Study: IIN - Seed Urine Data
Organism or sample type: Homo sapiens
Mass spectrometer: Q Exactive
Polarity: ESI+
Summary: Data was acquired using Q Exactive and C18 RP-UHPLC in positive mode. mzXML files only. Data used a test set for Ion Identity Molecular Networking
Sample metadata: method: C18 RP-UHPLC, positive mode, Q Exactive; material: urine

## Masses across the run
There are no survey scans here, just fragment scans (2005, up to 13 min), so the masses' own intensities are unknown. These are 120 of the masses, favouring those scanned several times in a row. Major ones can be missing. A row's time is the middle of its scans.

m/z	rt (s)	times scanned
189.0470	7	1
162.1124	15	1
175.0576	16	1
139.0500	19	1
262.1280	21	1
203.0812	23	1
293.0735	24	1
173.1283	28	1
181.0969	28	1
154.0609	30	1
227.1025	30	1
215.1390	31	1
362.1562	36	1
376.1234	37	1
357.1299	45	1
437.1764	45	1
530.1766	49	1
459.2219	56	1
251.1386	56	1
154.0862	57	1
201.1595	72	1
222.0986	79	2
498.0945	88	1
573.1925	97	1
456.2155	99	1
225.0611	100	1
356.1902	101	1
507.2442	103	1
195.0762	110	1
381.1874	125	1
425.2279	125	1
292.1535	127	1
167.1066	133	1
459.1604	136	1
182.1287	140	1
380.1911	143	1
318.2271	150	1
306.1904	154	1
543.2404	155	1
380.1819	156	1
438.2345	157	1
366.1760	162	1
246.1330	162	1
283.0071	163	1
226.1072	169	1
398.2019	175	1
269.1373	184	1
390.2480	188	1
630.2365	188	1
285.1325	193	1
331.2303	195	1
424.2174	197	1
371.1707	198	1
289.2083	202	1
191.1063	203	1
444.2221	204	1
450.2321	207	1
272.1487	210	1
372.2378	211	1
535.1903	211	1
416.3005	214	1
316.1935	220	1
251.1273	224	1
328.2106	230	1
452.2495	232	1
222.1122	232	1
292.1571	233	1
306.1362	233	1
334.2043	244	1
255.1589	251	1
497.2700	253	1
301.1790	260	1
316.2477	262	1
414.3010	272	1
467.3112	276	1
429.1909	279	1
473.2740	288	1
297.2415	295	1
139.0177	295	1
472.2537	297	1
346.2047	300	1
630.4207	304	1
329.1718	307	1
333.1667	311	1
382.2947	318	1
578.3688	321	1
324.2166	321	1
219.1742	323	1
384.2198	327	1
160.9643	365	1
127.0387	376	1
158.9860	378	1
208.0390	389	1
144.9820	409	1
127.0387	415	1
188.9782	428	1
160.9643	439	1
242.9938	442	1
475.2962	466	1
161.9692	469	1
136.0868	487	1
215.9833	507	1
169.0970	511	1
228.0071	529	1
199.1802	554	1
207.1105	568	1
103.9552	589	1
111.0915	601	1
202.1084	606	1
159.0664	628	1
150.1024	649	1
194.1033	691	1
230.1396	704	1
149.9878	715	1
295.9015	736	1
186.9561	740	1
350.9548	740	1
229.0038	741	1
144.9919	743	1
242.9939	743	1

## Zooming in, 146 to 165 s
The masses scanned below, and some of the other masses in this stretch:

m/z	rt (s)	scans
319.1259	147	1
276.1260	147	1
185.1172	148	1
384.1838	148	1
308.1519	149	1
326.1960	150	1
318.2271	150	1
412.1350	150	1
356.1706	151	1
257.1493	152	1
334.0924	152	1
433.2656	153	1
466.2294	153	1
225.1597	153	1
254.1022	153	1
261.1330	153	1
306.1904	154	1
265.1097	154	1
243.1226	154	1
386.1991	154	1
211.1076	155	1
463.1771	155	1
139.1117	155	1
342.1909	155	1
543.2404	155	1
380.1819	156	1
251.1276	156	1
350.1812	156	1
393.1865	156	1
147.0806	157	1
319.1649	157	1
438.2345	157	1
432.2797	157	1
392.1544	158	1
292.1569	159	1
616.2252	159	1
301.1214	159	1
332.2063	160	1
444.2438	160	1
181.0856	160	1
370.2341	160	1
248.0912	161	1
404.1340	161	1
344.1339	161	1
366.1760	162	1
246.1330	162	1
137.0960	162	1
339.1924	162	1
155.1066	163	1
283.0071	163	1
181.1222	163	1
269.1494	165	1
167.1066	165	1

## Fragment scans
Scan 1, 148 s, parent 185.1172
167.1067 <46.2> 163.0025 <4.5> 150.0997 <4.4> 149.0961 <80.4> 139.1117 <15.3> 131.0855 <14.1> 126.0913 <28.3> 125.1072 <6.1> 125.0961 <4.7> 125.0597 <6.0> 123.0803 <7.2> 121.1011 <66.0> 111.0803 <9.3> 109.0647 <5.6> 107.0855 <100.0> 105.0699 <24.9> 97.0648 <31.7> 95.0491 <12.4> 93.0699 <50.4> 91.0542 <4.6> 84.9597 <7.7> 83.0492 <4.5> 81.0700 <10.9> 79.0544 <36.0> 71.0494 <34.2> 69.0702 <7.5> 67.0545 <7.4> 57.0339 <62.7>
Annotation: Ion formula C10H17O3+; adduct and structure open.
Peak assignments: 57.0339 C3H5O+; 67.0545 C5H7+; 69.0702 C5H9+; 71.0494 C4H7O+; 79.0544 C6H7+; 81.0700 C6H9+; 83.0492 C5H7O+; 91.0542 C7H7+; 93.0699 C7H9+ loss of C3H8O3; 95.0491 C6H7O+ loss of C4H10O2; 97.0648 C6H9O+ loss of C4H8O2; 105.0699 C8H9+; 107.0855 C8H11+ loss of C2H6O3; 109.0647 C7H9O+ loss of C3H8O2; 111.0803 C7H11O+ loss of C3H6O2; 121.1011 C9H13+ loss of CH2O2 + H2O; 123.0803 C8H11O+ loss of C2H6O2; 125.0597 C7H9O2+ loss of C3H8O; 125.0961 C8H13O+ loss of C2H4O2; 131.0855 C10H11+ loss of 3 H2O; 139.1117 C9H15O+ loss of CH2O2; 149.0961 C10H13O+ loss of 2 H2O; 167.1067 C10H15O2+ loss of H2O

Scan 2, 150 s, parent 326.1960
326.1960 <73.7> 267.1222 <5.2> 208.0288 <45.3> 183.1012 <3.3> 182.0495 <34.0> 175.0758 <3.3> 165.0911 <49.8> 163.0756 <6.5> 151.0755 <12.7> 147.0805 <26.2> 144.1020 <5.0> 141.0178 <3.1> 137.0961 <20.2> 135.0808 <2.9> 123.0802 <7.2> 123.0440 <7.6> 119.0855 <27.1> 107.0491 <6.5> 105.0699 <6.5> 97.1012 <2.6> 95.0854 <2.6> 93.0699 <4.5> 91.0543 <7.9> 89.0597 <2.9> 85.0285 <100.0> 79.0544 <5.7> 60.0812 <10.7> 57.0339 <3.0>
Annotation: Fragments are those of a acylcarnitine. Mass fits CAR 10:3;O, C17H27NO5, as [M+H]+.
Peak assignments: 60.0812 C3H10N+; 79.0544 C6H7+; 85.0285 C4H5O2+; 91.0543 C7H7+; 93.0699 C7H9+; 105.0699 C8H9+; 107.0491 C7H7O+; 119.0855 C9H11+; 123.0440 C7H7O2+; 123.0802 C8H11O+; 137.0961 C9H13O+; 144.1020 C7H14NO2+; 147.0805 C10H11O+; 151.0755 C9H11O2+; 163.0756 C10H11O2+; 165.0911 C10H13O2+; 267.1222 C14H19O5+ loss of C3H9N; 326.1960 C17H28NO5+ (precursor)

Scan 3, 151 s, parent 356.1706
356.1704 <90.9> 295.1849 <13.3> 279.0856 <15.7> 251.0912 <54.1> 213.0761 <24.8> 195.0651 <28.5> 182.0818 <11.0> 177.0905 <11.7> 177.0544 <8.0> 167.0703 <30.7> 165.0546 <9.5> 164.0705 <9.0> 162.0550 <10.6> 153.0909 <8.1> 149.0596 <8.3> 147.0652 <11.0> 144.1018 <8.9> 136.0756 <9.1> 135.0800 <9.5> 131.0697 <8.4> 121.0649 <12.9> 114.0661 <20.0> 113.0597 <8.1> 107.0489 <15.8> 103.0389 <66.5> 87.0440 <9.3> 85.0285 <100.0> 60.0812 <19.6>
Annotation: Tentative composition C17H26NO7+.
Peak assignments: 60.0812 C3H10N+; 85.0285 C4H5O2+; 87.0440 C4H7O2+; 103.0389 C4H7O3+; 107.0489 C7H7O+; 113.0597 C6H9O2+; 121.0649 C8H9O+; 131.0697 C6H11O3+; 135.0800 C9H11O+; 136.0756 C8H10NO+; 144.1018 C7H14NO2+; 147.0652 C6H11O4+; 149.0596 C9H9O2+; 153.0909 C9H13O2+; 162.0550 C9H8NO2+; 164.0705 C9H10NO2+; 165.0546 C9H9O3+; 167.0703 C9H11O3+; 177.0544 C10H9O3+; 177.0905 C11H13O2+; 182.0818 C9H12NO3+; 195.0651 C10H11O4+; 213.0761 C10H13O5+; 251.0912 C13H15O5+; 279.0856 C14H15O6+; 356.1704 C17H26NO7+ (precursor)

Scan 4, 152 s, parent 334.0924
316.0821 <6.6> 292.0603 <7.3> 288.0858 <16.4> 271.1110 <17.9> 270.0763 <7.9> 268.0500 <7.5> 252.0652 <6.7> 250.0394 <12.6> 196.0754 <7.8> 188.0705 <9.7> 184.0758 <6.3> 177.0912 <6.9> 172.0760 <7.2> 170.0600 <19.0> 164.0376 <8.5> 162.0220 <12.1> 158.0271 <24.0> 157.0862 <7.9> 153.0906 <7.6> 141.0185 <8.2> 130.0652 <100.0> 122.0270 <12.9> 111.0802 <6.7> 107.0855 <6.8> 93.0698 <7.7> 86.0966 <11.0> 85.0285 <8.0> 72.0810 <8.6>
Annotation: Ion formula C16H16NO7+; adduct and structure open.
Peak assignments: 72.0810 C4H10N+; 85.0285 C4H5O2+; 93.0698 C7H9+; 107.0855 C8H11+; 111.0802 C7H11O+; 130.0652 C9H8N+; 141.0185 C6H5O4+; 170.0600 C11H8NO+; 172.0760 C11H10NO+; 177.0912 C11H13O2+; 184.0758 C12H10NO+; 188.0705 C11H10NO2+; 196.0754 C13H10NO+; 252.0652 C15H10NO3+; 270.0763 C15H12NO4+ loss of CH2O2 + H2O; 288.0858 C15H14NO5+ loss of CH2O2; 316.0821 C16H14NO6+ loss of H2O

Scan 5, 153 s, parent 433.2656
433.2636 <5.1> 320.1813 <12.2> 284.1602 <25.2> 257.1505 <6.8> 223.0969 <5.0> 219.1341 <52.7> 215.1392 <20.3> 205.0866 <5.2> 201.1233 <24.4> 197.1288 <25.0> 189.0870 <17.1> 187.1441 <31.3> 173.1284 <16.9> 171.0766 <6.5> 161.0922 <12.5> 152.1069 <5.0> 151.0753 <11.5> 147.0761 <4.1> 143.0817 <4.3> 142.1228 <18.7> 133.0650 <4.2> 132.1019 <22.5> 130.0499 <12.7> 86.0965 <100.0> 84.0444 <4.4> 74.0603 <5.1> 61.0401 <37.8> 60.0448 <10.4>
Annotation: Ion C19H37N4O7+, likely [M+H]+ of C19H36N4O7; structure open. Likely class: Polypeptides.
Peak assignments: 60.0448 C2H6NO+; 74.0603 C3H8NO+; 84.0444 C4H6NO+; 86.0965 C5H12N+; 130.0499 C5H8NO3+; 132.1019 C6H14NO2+; 133.0650 C9H9O+; 142.1228 C8H16NO+; 143.0817 C6H11N2O2+; 147.0761 C5H11N2O3+; 151.0753 C9H11O2+; 152.1069 C9H14NO+; 161.0922 C6H13N2O3+; 171.0766 C7H11N2O3+; 173.1284 C8H17N2O2+; 187.1441 C9H19N2O2+; 189.0870 C7H13N2O4+; 197.1288 C10H17N2O2+; 201.1233 C9H17N2O3+; 205.0866 C12H13O3+; 215.1392 C10H19N2O3+; 219.1341 C9H19N2O4+; 257.1505 C12H21N2O4+; 284.1602 C13H22N3O4+; 320.1813 C13H26N3O6+; 433.2636 C19H37N4O7+ (precursor)

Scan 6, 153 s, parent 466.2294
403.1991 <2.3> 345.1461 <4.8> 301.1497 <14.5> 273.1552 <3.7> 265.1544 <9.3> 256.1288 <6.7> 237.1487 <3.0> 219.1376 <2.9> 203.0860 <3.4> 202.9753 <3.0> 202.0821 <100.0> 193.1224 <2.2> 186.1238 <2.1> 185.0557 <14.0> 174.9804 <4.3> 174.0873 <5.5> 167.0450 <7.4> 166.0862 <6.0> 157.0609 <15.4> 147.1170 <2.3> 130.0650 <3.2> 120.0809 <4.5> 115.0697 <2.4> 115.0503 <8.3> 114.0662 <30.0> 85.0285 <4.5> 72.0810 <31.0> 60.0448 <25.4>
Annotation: Ion C21H32N5O7+, likely [M+H]+ of C21H31N5O7; structure open. Likely class: Polypeptides.
Peak assignments: 60.0448 C2H6NO+; 72.0810 C4H10N+; 85.0285 C4H5O2+; 114.0662 C4H8N3O+; 115.0503 C4H7N2O2+; 120.0809 C8H10N+; 157.0609 C6H9N2O3+; 166.0862 C9H12NO2+; 167.0450 C7H7N2O3+; 174.0873 C6H12N3O3+; 185.0557 C7H9N2O4+; 202.0821 C7H12N3O4+; 256.1288 C11H18N3O4+; 265.1544 C14H21N2O3+; 301.1497 C12H21N4O5+; 345.1461 C18H21N2O5+
Ranked candidates for C21H31N5O7 [M+H]+: CC(C)C(NC(=O)C(CC(N)=O)NC(=O)C(N)CO)C(=O)NC(Cc1ccccc1)C(=O)O (in silico): 0.22; other: 0.78

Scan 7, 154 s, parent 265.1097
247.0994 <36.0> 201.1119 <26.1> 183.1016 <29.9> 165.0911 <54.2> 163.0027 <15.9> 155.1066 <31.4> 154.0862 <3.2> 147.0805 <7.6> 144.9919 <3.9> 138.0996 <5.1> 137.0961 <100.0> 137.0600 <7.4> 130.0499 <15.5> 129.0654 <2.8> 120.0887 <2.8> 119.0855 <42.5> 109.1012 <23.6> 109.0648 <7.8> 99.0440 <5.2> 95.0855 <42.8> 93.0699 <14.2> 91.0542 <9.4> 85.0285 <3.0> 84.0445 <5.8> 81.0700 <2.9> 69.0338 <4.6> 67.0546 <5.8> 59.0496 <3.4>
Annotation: Level 4: C11H20O5S | [M+H]+.
Peak assignments: 67.0546 C5H7+; 69.0338 C4H5O+; 91.0542 C7H7+; 93.0699 C7H9+; 95.0855 C7H11+; 99.0440 C5H7O2+; 109.0648 C7H9O+; 109.1012 C8H13+; 119.0855 C9H11+; 137.0600 C8H9O2+; 137.0961 C9H13O+; 147.0805 C10H11O+; 155.1066 C9H15O2+; 165.0911 C10H13O2+; 183.1016 C10H15O3+; 201.1119 C10H17O4+ loss of CH4OS; 247.0994 C11H19O4S+ loss of H2O

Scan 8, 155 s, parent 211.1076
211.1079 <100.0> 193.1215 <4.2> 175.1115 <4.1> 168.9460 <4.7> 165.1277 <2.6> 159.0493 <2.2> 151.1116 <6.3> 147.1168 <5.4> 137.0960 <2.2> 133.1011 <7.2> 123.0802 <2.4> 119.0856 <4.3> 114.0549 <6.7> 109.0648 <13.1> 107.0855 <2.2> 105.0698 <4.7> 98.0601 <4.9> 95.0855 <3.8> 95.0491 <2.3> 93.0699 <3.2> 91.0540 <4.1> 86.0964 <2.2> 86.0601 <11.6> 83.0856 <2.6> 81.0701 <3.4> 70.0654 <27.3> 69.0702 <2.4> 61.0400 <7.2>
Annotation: Ion C10H15N2O3+, likely [M+H]+ of C10H14N2O3; structure open. Likely class: Carboxylic acids and derivatives.
Peak assignments: 69.0702 C5H9+; 70.0654 C4H8N+; 81.0701 C6H9+; 83.0856 C6H11+; 86.0601 C4H8NO+; 86.0964 C5H12N+; 91.0540 C7H7+; 93.0699 C7H9+; 95.0491 C6H7O+; 95.0855 C7H11+; 98.0601 C5H8NO+; 105.0698 C8H9+; 107.0855 C8H11+; 109.0648 C7H9O+; 114.0549 C5H8NO2+ loss of C5H7NO; 119.0856 C9H11+ loss of CH4N2O3; 123.0802 C8H11O+ loss of C2H4N2O2; 137.0960 C9H13O+ loss of CH2N2O2; 211.1079 C10H15N2O3+ (precursor)
Ranked candidates for C10H14N2O3 [M+H]+: Cyclic-Pro-hyp, O=C1C2CC(O)CN2C(=O)C2CCCN12: 0.43; other: 0.57

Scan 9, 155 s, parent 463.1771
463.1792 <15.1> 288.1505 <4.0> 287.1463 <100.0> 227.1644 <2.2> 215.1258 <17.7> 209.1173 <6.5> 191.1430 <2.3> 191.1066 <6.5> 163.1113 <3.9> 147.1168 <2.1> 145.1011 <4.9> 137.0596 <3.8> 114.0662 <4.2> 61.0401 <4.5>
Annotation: Ion C18H32NaO12+, likely [M+Na]+ of C18H32O12; structure open.
Peak assignments: 145.1011 C11H13+; 191.1066 C12H15O2+; 209.1173 C12H17O3+; 215.1258 C9H20NaO4+; 287.1463 C12H24NaO6+; 463.1792 C18H32NaO12+ (precursor)

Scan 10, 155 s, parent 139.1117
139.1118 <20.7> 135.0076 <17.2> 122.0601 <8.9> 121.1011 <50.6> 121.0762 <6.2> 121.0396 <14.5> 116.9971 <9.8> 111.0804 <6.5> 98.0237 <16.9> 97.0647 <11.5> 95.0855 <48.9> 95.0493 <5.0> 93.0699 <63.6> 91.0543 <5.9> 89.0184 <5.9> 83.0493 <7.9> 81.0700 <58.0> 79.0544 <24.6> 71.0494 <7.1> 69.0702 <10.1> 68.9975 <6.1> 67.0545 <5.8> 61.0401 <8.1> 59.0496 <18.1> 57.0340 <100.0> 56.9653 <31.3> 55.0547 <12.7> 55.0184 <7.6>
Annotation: Ion formula C9H15O+; adduct and structure open.
Peak assignments: 55.0184 C3H3O+ loss of C6H12; 55.0547 C4H7+ loss of C5H8O; 57.0340 C3H5O+ loss of C6H10; 59.0496 C3H7O+ loss of C6H8; 67.0545 C5H7+ loss of C4H8O; 69.0702 C5H9+ loss of C4H6O; 71.0494 C4H7O+ loss of C5H8; 79.0544 C6H7+ loss of C3H8O; 81.0700 C6H9+ loss of C3H6O; 83.0493 C5H7O+ loss of C4H8; 91.0543 C7H7+; 93.0699 C7H9+ loss of C2H6O; 95.0493 C6H7O+ loss of C3H8; 95.0855 C7H11+ loss of C2H4O; 97.0647 C6H9O+ loss of C3H6; 111.0804 C7H11O+ loss of C2H4; 121.1011 C9H13+ loss of H2O; 139.1118 C9H15O+ (precursor)

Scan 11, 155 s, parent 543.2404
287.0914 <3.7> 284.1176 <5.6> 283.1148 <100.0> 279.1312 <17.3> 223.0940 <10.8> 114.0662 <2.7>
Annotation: Ion formula C24H40NaO12+; adduct and structure open.
Peak assignments: 223.0940 C10H16NaO4+; 283.1148 C12H20NaO6+

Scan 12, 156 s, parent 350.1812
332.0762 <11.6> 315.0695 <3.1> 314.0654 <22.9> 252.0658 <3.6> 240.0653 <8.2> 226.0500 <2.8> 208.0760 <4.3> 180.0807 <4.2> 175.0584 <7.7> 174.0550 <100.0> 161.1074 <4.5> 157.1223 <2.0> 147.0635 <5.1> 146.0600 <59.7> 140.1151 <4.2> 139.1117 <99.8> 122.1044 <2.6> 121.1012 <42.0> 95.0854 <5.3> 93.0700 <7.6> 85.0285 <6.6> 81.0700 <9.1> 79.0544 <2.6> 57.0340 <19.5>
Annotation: Fragments with one fitting formula: 139.1117 C9H15O+, 121.1012 C9H13+, 95.0854 C7H11+, 93.0700 C7H9+, 85.0285 C4H5O2+, 81.0700 C6H9+, 57.0340 C3H5O+.

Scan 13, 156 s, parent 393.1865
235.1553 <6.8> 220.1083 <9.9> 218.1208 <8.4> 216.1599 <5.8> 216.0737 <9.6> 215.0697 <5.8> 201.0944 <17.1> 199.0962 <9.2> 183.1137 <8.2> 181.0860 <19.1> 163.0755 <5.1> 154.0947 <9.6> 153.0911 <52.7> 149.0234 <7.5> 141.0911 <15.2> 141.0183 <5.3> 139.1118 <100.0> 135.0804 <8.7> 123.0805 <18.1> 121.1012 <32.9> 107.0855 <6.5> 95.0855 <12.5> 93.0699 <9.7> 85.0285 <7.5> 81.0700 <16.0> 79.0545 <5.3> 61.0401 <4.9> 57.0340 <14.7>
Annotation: Tentative formulas, best first: C16H29N2O9+ 0.48. Fragments with one fitting formula: 141.0911 C8H13O2+, 139.1118 C9H15O+, 135.0804 C9H11O+, 123.0805 C8H11O+, 121.1012 C9H13+, 107.0855 C8H11+, 95.0855 C7H11+, 93.0699 C7H9+, 85.0285 C4H5O2+, 81.0700 C6H9+, 79.0545 C6H7+, 57.0340 C3H5O+.

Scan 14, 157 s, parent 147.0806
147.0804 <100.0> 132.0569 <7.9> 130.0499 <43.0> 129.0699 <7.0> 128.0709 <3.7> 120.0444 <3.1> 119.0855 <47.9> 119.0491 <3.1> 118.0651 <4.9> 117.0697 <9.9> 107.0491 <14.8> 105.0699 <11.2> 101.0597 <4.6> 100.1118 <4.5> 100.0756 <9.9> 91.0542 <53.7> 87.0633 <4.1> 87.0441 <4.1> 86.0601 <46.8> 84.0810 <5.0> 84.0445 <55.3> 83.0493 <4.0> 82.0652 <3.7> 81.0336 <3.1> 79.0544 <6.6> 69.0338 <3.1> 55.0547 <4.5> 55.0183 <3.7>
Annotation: Ion formula C10H11O+; adduct and structure open.

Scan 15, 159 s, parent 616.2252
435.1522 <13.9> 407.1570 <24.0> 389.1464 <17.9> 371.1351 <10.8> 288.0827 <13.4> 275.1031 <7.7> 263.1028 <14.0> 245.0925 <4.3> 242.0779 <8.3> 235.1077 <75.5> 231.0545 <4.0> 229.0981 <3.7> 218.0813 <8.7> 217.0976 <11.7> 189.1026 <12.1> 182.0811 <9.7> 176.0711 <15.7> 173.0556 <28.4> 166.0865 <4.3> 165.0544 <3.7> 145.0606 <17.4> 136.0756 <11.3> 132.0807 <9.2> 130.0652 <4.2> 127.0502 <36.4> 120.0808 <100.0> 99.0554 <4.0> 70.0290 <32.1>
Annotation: Ion C28H34N5O11+, likely [M+H]+ of C28H33N5O11; structure open. Likely class: Polypeptides.
Peak assignments: 70.0290 C3H4NO+; 99.0554 C4H7N2O+; 120.0808 C8H10N+; 127.0502 C5H7N2O2+; 130.0652 C9H8N+; 132.0807 C9H10N+; 136.0756 C8H10NO+; 145.0606 C5H9N2O3+; 166.0865 C9H12NO2+; 173.0556 C6H9N2O4+; 176.0711 C10H10NO2+; 182.0811 C9H12NO3+; 189.1026 C11H13N2O+; 217.0976 C12H13N2O2+; 218.0813 C12H12NO3+; 235.1077 C12H15N2O3+; 242.0779 C9H12N3O5+; 245.0925 C13H13N2O3+; 263.1028 C13H15N2O4+; 275.1031 C14H15N2O4+; 288.0827 C10H14N3O7+; 389.1464 C18H21N4O6+; 407.1570 C18H23N4O7+
Ranked candidates for C28H33N5O11 [M+H]+: NC(CC(=O)O)C(=O)NCC(=O)NC(CC(=O)O)C(=O)NC(Cc1ccccc1)C(=O)NC(Cc1ccc(O)cc1)C(=O)O (in silico): 0.21; other: 0.79

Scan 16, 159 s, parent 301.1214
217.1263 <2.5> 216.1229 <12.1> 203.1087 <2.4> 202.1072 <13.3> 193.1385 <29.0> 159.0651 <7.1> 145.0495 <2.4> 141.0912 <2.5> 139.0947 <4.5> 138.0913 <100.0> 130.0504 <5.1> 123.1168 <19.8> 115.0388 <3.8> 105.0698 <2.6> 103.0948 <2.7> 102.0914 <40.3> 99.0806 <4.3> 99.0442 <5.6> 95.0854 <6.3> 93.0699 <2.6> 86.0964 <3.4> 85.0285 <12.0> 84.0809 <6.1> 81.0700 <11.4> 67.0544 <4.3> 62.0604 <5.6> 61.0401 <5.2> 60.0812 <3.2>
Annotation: Tentative composition C13H21N2O4S+.
Peak assignments: 62.0604 C2H8NO+; 67.0544 C5H7+; 81.0700 C6H9+; 84.0809 C5H10N+; 85.0285 C4H5O2+; 95.0854 C7H11+; 99.0442 C5H7O2+; 99.0806 C6H11O+; 102.0914 C5H12NO+; 123.1168 C9H15+; 130.0504 C5H8NO3+; 138.0913 C8H12NO+; 159.0651 C7H11O4+; 202.1072 C9H16NO4+ loss of C4H5NS; 216.1229 C10H18NO4+ loss of C3H3NS

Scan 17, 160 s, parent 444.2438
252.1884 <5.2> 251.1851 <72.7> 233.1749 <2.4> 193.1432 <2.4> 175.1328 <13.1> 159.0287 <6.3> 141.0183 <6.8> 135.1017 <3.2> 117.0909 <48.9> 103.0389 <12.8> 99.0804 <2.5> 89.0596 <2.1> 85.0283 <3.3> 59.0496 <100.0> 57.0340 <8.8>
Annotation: Ion C18H38NO11+, likely [M+NH4]+ of C18H34O11; structure open. Likely class: Organooxygen compounds.
Peak assignments: 57.0340 C3H5O+; 59.0496 C3H7O+; 103.0389 C4H7O3+; 117.0909 C6H13O2+; 141.0183 C6H5O4+; 159.0287 C6H7O5+; 175.1328 C9H19O3+; 251.1851 C12H27O5+

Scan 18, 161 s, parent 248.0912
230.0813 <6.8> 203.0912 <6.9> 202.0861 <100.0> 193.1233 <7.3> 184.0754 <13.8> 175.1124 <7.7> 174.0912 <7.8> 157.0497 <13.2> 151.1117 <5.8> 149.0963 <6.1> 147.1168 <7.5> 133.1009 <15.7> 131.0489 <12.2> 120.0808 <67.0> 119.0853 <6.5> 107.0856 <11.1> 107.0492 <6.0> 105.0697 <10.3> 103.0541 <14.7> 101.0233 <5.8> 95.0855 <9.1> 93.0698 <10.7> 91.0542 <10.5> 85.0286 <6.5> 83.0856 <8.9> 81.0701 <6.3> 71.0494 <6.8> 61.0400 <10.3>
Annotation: Ion formula C13H14NO4+; adduct and structure open.
Peak assignments: 71.0494 C4H7O+; 81.0701 C6H9+; 85.0286 C4H5O2+; 91.0542 C7H7+; 93.0698 C7H9+; 95.0855 C7H11+; 101.0233 C4H5O3+; 103.0541 C8H7+; 105.0697 C8H9+; 107.0492 C7H7O+; 107.0856 C8H11+; 119.0853 C9H11+; 120.0808 C8H10N+; 131.0489 C9H7O+; 133.1009 C10H13+; 149.0963 C10H13O+ loss of C3HNO3; 157.0497 C7H9O4+ loss of C6H5N; 174.0912 C11H12NO+ loss of C2H2O3; 184.0754 C12H10NO+ loss of CH2O2 + H2O; 202.0861 C12H12NO2+ loss of CH2O2; 230.0813 C13H12NO3+ loss of H2O
Ranked candidates: N-succinyl-phenylalanine, O=C(O)CCC(=O)NC(Cc1ccccc1)C(=O)O as [M+H-H2O]+: 0.09; O=CC=CC(=O)NC(Cc1ccccc1)C(=O)O as [M+H]+ (in silico): 0.07; 2-(2,5-dihydroxypyrrol-1-yl)-3-phenylpropanoic acid, O=C(O)C(Cc1ccccc1)n1c(O)ccc1O as [M+H]+: 0.03; other: 0.81

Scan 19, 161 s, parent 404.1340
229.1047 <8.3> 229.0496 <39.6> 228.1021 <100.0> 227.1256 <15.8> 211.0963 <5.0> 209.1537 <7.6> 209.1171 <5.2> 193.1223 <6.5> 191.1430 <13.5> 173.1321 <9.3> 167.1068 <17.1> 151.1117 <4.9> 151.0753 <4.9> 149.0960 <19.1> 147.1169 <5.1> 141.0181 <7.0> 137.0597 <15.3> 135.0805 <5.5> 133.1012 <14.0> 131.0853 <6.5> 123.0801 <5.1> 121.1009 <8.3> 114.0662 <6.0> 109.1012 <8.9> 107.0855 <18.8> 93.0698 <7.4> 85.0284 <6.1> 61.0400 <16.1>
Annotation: Precursor loses C6H8O6 to 228.1021. Fragments with one fitting formula: 173.1321 C13H17+, 149.0960 C10H13O+, 147.1169 C11H15+, 135.0805 C9H11O+, 133.1012 C10H13+, 131.0853 C10H11+, 121.1009 C9H13+, 114.0662 C4H8N3O+, 109.1012 C8H13+, 107.0855 C8H11+, 93.0698 C7H9+, 85.0284 C4H5O2+.

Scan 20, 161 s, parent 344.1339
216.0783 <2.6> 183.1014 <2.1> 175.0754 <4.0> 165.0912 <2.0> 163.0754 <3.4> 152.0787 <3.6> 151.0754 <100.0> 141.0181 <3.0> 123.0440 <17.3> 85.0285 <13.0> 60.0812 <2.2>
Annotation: Ion C15H22NO8+, likely [M+NH4]+ of C15H18O8; structure open. Likely class: Organooxygen compounds.
Peak assignments: 85.0285 C4H5O2+; 123.0440 C7H7O2+; 151.0754 C9H11O2+
Ranked candidates for C15H18O8 [M+NH4]+: 4-vinylguaiacol glucuronide, C=Cc1ccc(OC2OC(C(=O)O)C(O)C(O)C2O)c(OC)c1: 0.32; other: 0.68

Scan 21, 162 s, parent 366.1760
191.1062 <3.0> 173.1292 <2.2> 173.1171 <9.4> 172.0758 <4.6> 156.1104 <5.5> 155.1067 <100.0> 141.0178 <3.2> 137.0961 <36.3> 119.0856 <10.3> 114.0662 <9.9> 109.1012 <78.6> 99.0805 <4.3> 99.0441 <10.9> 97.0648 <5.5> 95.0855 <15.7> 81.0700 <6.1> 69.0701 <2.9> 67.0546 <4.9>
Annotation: Ion C15H28NO9+, likely [M+NH4]+ of C15H24O9; structure open.
Peak assignments: 67.0546 C5H7+; 81.0700 C6H9+; 95.0855 C7H11+; 97.0648 C6H9O+; 99.0441 C5H7O2+; 99.0805 C6H11O+; 109.1012 C8H13+; 119.0856 C9H11+; 137.0961 C9H13O+; 155.1067 C9H15O2+; 172.0758 C11H10NO+; 173.1171 C9H17O3+

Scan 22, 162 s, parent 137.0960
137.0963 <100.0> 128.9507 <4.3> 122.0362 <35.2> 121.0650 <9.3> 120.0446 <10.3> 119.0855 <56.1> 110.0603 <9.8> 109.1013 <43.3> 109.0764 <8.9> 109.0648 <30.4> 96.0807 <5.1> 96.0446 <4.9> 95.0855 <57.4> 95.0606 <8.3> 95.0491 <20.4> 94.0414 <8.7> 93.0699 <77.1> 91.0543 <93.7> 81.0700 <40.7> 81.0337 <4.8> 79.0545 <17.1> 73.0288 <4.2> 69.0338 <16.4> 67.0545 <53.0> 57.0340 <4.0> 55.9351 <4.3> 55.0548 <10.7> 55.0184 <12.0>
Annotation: Ion formula C9H13O+; adduct and structure open.
Peak assignments: 55.0184 C3H3O+ loss of C6H10; 55.0548 C4H7+ loss of C5H6O; 57.0340 C3H5O+ loss of C6H8; 67.0545 C5H7+ loss of C4H6O; 69.0338 C4H5O+ loss of C5H8; 79.0545 C6H7+ loss of C3H6O; 81.0337 C5H5O+ loss of C4H8; 81.0700 C6H9+ loss of C3H4O; 91.0543 C7H7+ loss of C2H6O; 93.0699 C7H9+ loss of C2H4O; 95.0491 C6H7O+ loss of C3H6; 95.0855 C7H11+ loss of C2H2O; 109.0648 C7H9O+ loss of C2H4; 109.1013 C8H13+ loss of CO; 119.0855 C9H11+ loss of H2O; 121.0650 C8H9O+ loss of CH4; 137.0963 C9H13O+ (precursor)

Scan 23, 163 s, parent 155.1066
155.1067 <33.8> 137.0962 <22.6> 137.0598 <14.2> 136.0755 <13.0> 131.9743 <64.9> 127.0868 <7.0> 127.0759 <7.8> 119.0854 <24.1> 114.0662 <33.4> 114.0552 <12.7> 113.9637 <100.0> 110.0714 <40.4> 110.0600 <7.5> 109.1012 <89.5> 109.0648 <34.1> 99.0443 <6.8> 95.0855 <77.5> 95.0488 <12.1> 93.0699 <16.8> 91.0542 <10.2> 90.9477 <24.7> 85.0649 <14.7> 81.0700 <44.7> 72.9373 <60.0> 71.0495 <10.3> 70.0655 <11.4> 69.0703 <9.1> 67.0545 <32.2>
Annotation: Precursor loses 2 H2O to 119.0854, CH2O2 to 109.1012, C2H6O to 109.0648, C2H4O2 to 95.0855. Fragments with one fitting formula: 137.0962 C9H13O+, 127.0868 C6H11N2O+, 127.0759 C7H11O2+, 114.0662 C4H8N3O+, 110.0600 C6H8NO+, 109.1012 C8H13+, 109.0648 C7H9O+, 99.0443 C5H7O2+, 95.0855 C7H11+, 93.0699 C7H9+, 85.0649 C5H9O+, 81.0700 C6H9+, 71.0495 C4H7O+, 69.0703 C5H9+, 67.0545 C5H7+.

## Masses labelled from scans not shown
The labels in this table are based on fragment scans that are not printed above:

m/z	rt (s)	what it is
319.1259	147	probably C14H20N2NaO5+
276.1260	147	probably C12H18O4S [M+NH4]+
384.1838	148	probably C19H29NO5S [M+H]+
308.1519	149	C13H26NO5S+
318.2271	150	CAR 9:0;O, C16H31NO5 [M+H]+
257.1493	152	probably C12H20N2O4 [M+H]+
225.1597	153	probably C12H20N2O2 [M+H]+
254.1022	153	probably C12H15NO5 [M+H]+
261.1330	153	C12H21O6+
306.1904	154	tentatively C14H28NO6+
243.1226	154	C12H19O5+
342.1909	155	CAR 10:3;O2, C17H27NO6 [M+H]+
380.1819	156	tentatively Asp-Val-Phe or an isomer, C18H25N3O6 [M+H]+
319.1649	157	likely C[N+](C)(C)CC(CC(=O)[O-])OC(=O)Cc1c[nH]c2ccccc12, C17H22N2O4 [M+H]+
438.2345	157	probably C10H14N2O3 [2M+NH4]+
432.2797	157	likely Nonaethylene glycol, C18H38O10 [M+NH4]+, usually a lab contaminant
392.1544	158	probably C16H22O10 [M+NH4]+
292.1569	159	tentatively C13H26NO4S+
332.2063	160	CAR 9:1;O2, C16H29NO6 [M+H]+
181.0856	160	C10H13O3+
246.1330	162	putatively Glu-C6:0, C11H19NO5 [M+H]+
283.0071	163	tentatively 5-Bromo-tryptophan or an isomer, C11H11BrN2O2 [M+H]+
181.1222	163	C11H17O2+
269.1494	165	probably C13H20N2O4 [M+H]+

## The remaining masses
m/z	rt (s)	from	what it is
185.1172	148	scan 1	C10H17O3+
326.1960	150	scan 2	CAR 10:3;O, C17H27NO5 [M+H]+
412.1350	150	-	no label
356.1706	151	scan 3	tentatively C17H26NO7+
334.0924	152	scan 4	C16H16NO7+
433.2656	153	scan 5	probably C19H36N4O7 [M+H]+
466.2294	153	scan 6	probably C21H31N5O7 [M+H]+
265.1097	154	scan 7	probably C11H20O5S [M+H]+
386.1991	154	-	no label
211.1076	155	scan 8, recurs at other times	probably C10H14N2O3 [M+H]+ (perhaps background, or a peak's tail)
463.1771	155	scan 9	probably C18H32O12 [M+Na]+
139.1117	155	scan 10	C9H15O+
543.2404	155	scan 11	C24H40NaO12+
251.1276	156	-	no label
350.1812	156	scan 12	no label
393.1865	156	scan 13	no label
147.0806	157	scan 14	probably C10H11O+
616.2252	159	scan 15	probably C28H33N5O11 [M+H]+
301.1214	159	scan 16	tentatively C13H21N2O4S+
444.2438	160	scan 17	probably C18H34O11 [M+NH4]+
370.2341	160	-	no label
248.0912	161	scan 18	C13H14NO4+
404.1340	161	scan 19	no label
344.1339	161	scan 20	probably C15H18O8 [M+NH4]+
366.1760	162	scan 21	probably C15H24O9 [M+NH4]+
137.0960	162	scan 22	C9H13O+
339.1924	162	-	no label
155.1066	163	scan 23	no label
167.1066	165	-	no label